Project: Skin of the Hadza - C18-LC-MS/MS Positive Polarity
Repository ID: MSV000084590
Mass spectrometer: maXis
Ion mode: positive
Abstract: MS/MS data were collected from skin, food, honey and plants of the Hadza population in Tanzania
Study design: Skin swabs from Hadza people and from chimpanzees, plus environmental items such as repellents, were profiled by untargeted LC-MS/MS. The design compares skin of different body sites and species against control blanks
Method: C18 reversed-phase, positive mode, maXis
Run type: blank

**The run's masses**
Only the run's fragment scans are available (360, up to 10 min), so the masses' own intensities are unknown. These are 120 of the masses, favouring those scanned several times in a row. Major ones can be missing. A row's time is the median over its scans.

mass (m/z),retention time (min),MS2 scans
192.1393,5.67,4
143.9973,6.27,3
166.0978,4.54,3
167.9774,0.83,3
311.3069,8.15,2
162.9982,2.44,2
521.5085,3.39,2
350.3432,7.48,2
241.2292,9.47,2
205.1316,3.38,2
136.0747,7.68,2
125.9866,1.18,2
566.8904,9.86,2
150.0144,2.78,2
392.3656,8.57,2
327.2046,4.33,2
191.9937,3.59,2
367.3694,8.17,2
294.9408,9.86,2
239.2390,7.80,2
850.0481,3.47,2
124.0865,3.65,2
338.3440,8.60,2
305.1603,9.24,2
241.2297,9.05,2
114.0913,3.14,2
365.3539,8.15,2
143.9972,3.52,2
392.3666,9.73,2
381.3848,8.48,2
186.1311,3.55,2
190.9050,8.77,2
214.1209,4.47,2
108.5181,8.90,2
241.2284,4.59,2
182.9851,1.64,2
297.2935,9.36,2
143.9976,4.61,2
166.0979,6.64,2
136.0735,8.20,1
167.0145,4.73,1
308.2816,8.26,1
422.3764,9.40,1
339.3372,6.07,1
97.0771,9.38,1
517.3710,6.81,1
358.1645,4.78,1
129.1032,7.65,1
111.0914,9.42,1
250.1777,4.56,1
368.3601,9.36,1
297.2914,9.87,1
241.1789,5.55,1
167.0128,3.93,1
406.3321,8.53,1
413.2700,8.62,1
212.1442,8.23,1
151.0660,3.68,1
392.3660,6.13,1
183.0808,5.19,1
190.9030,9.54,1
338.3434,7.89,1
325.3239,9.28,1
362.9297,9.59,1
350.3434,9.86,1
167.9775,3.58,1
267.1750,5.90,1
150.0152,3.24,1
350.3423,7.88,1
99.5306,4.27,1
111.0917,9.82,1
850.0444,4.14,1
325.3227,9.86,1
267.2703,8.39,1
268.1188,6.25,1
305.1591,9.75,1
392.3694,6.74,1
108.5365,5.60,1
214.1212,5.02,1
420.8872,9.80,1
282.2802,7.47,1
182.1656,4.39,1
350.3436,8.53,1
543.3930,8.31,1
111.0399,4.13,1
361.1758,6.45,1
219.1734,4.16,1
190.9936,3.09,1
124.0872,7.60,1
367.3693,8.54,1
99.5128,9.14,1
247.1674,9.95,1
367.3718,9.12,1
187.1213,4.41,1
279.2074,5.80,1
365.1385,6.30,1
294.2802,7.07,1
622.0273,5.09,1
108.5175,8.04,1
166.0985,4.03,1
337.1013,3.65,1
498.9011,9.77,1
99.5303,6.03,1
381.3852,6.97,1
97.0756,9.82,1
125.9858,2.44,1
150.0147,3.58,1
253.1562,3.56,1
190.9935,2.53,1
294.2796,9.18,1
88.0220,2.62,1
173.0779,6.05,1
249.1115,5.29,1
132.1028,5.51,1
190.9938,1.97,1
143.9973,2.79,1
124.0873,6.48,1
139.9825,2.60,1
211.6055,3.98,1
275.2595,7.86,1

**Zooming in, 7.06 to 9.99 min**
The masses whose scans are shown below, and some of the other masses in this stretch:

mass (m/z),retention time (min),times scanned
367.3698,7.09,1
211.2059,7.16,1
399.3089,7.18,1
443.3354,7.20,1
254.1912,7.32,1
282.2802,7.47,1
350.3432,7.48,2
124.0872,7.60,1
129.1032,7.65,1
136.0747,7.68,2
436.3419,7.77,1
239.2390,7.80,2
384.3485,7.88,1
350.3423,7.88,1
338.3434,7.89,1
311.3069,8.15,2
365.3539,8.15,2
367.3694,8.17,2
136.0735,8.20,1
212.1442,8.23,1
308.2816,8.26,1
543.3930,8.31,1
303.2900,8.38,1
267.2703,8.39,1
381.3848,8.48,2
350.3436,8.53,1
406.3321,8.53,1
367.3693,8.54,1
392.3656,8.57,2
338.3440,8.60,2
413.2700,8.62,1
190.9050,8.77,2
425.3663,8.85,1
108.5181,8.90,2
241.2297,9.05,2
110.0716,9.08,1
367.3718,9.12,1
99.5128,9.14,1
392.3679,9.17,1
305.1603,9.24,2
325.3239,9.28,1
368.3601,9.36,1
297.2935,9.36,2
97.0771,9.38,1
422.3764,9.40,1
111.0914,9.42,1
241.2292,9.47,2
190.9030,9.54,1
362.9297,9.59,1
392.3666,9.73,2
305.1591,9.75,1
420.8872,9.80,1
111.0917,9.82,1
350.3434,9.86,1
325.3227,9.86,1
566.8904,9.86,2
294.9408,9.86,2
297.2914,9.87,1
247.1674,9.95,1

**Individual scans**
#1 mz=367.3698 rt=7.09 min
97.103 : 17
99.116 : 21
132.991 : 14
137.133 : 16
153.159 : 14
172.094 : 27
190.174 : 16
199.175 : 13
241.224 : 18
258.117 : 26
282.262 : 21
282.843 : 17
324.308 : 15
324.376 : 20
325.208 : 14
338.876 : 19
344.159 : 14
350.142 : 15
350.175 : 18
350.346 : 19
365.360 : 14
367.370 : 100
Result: Ion formula probably C23H47N2O+. This scan alone may not settle the call. Much of the strong signal is not assigned to this ion.

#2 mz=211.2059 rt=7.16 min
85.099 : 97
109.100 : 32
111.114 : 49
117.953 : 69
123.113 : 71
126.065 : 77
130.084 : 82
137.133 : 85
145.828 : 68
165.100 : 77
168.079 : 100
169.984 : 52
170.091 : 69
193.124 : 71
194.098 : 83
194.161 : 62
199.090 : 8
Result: Ion formula probably C14H27O+. This scan alone may not settle the call. Much of the strong signal is not assigned to this ion.

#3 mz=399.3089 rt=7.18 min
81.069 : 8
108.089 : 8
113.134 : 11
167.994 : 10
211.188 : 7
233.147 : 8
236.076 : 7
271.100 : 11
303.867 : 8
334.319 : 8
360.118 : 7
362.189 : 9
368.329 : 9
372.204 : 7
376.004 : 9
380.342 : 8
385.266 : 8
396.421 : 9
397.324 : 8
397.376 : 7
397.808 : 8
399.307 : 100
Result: Fragments with one fitting formula: 113.134 C8H17+.

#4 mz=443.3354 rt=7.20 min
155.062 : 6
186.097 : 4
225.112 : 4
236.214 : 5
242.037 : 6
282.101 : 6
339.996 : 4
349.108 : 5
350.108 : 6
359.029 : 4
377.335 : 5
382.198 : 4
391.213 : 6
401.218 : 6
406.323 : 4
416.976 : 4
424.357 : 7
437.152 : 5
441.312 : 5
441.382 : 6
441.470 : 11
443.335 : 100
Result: The ion is C23H48NaO6+. Another ion of the same compound would help confirm this.

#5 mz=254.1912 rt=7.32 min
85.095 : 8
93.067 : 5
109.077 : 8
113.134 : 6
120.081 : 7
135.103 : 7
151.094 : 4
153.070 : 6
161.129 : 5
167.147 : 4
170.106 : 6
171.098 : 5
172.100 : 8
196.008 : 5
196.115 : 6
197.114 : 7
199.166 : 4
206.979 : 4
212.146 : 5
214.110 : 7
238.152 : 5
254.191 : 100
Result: Neutral losses: C3H6 to 212.146. Fragments with one fitting formula: 120.081 C8H10N+, 113.134 C8H17+. Commonly read as 120.081 (phenylalanine immonium), though other structures fit.

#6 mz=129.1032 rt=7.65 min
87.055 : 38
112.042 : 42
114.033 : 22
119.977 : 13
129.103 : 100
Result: Ion formula probably C6H13N2O+.

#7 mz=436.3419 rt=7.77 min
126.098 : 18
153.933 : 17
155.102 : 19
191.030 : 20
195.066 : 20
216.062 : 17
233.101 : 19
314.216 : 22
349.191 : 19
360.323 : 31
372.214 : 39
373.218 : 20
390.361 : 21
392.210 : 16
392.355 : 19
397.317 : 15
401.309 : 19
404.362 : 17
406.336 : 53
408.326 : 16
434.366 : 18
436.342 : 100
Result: Neutral losses: CO2 to 392.355.

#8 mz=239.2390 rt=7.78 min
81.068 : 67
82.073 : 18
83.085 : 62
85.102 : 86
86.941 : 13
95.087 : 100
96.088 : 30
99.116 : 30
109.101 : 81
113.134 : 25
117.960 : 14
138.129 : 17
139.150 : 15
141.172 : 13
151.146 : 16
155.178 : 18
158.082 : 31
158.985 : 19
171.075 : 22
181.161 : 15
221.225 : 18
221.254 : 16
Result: Ion formula probably C16H31O+. Confidence 0.79.
Peaks: m/z 83.085 C6H11+ | m/z 85.102 C6H13+ | m/z 95.087 C7H11+ | m/z 99.116 C7H15+ | m/z 109.101 C8H13+ | m/z 113.134 C8H17+ | m/z 155.178 C11H23+

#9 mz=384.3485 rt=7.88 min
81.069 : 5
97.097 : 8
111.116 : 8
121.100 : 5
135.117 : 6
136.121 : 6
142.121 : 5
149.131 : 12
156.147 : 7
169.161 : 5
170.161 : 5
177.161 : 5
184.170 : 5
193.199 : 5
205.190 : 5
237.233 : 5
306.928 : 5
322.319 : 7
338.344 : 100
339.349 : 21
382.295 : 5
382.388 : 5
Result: Likely formula C23H45NO3 ([M+H]+, ion C23H46NO3+). Confidence 0.80.
Peaks: m/z 81.069 C6H9+ | m/z 111.116 C8H15+ | m/z 121.100 C9H13+ | m/z 135.117 C10H15+ | m/z 184.170 C11H22NO+ | m/z 338.344 C22H44NO+

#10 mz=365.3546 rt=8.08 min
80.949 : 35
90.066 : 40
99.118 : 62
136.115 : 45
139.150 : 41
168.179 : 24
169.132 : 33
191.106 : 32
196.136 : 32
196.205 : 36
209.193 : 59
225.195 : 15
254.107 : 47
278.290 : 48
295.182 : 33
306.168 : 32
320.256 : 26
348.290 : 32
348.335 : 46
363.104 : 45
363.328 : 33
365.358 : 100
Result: Fragments with one fitting formula: 139.150 C10H19+, 99.118 C7H15+.

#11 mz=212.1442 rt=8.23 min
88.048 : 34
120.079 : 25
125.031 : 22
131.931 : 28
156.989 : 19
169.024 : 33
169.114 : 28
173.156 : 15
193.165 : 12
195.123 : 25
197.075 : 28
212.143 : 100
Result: Ion formula probably C15H18N+. This scan alone may not settle the call. Much of the strong signal is not assigned to this ion.

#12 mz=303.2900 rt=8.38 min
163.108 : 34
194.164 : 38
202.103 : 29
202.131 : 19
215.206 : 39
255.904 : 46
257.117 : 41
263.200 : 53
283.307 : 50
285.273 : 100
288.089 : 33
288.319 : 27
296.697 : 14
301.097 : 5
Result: Ion formula probably C18H39O3+. Another ion of the same compound would help confirm this. Much of the strong signal is not assigned to this ion.

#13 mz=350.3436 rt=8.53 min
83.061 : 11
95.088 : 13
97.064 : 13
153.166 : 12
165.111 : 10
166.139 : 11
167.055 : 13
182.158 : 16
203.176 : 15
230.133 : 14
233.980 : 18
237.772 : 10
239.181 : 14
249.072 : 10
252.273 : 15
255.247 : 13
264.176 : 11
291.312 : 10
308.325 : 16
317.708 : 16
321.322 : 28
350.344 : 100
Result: Fragments with one fitting formula: 83.061 C4H7N2+.

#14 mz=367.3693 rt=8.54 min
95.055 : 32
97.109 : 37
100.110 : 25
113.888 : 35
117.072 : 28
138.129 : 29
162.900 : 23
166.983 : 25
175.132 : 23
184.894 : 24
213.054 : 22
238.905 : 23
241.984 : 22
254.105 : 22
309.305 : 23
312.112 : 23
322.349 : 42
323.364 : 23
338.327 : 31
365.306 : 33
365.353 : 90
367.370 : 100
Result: Ion formula probably C23H47N2O+.

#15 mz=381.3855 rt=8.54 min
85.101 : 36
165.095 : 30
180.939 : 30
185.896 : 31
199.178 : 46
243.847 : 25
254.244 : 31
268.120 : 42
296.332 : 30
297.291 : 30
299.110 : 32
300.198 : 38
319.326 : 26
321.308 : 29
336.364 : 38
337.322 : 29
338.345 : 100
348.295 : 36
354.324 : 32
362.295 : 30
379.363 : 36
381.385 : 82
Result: Neutral losses: CH3NO to 336.364. Fragments with one fitting formula: 85.101 C6H13+.

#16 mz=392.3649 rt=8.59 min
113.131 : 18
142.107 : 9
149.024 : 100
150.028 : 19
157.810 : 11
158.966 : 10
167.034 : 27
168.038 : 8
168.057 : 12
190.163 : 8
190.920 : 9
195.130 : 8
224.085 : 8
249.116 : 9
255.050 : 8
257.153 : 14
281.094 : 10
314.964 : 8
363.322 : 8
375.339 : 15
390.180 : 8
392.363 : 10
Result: Neutral losses: NH3 to 375.339. Fragments with one fitting formula: 113.131 C8H17+.

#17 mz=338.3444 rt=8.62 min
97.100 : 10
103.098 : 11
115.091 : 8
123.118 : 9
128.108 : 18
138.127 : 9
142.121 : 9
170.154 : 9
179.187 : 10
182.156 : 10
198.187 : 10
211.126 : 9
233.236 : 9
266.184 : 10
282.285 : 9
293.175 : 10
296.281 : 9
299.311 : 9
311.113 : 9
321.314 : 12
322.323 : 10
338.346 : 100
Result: The ion is C22H44NO+. This scan alone may not settle the call.

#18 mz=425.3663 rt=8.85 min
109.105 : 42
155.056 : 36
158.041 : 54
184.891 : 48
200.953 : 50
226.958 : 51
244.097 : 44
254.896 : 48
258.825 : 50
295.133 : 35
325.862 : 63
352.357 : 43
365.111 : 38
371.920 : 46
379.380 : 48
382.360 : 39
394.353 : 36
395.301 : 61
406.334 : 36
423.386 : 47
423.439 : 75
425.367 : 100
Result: Neutral losses: HNCO to 382.360.

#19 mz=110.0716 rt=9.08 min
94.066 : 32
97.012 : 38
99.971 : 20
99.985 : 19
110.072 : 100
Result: Likely formula C5H7N3 ([M+H]+, ion C5H8N3+).

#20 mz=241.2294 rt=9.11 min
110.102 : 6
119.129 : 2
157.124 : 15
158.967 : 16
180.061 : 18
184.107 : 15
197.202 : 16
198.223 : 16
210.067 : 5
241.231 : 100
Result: Neutral losses: HNCO to 198.223.

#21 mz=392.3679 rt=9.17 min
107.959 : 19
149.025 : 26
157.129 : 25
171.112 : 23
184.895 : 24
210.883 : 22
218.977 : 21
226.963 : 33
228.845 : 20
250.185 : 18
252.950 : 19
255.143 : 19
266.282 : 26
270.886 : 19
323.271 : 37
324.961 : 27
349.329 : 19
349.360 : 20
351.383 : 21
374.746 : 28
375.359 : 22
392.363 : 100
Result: Neutral losses: HNCO to 349.360.

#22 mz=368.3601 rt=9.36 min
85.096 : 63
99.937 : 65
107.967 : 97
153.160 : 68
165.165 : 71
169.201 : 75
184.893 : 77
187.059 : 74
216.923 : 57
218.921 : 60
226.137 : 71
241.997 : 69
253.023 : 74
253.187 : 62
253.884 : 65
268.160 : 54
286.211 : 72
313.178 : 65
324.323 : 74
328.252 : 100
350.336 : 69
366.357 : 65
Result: Fragments with one fitting formula: 165.165 C12H21+.

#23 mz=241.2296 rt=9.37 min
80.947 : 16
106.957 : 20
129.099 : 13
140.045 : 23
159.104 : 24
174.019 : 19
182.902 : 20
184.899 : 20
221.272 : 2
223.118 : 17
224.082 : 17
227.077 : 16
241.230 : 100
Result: Ion formula probably C14H29N2O+. This scan alone may not settle the call. Much of the strong signal is not assigned to this ion.

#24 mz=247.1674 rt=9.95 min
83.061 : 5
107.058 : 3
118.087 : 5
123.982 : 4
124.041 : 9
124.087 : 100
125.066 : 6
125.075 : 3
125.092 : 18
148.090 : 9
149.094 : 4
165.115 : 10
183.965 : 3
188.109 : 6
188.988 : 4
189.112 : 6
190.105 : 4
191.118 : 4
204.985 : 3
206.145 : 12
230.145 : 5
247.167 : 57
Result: The ion is C12H19N6+. This scan alone may not settle the call. Confidence 0.97.
Peaks: m/z 83.061 C4H7N2+ | m/z 124.087 C6H10N3+ | m/z 165.115 C8H13N4+ | m/z 247.167 precursor

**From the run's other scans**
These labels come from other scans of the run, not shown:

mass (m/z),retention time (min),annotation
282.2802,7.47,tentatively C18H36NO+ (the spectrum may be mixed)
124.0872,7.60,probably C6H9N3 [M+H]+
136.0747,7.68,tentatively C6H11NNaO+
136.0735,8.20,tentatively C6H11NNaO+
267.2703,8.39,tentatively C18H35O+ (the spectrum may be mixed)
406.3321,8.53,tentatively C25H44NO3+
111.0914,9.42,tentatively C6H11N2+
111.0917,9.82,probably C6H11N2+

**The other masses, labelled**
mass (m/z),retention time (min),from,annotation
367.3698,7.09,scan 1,tentatively C23H47N2O+ (the spectrum may be mixed)
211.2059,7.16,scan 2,tentatively C14H27O+ (the spectrum may be mixed)
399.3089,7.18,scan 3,unknown
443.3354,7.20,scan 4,probably C23H48NaO6+
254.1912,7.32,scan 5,unknown
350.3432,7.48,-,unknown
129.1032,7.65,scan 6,tentatively C6H13N2O+
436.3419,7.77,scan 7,unknown
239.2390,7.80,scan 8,tentatively C16H31O+
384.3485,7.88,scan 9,probably C23H45NO3 [M+H]+
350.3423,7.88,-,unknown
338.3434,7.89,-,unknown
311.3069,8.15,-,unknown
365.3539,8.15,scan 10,unknown
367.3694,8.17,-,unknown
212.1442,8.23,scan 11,tentatively C15H18N+ (the spectrum may be mixed)
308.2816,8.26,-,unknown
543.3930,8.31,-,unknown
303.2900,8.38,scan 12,tentatively C18H39O3+ (the spectrum may be mixed)
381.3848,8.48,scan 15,unknown
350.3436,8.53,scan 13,unknown
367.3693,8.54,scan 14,tentatively C23H47N2O+
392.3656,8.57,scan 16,unknown
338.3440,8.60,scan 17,probably C22H44NO+
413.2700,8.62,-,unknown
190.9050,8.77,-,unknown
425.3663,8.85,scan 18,unknown
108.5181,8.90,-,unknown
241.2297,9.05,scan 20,unknown
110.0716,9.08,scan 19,probably C5H7N3 [M+H]+
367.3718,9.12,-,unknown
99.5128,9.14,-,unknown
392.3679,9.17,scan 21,unknown
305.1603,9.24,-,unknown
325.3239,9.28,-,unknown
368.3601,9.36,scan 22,unknown
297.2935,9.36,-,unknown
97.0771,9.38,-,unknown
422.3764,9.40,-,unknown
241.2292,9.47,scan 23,tentatively C14H29N2O+ (the spectrum may be mixed)
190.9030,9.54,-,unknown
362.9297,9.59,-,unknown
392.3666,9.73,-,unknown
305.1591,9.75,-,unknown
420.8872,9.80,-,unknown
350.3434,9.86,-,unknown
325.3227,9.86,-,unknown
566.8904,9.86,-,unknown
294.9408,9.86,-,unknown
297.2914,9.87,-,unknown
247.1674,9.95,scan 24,probably C12H19N6+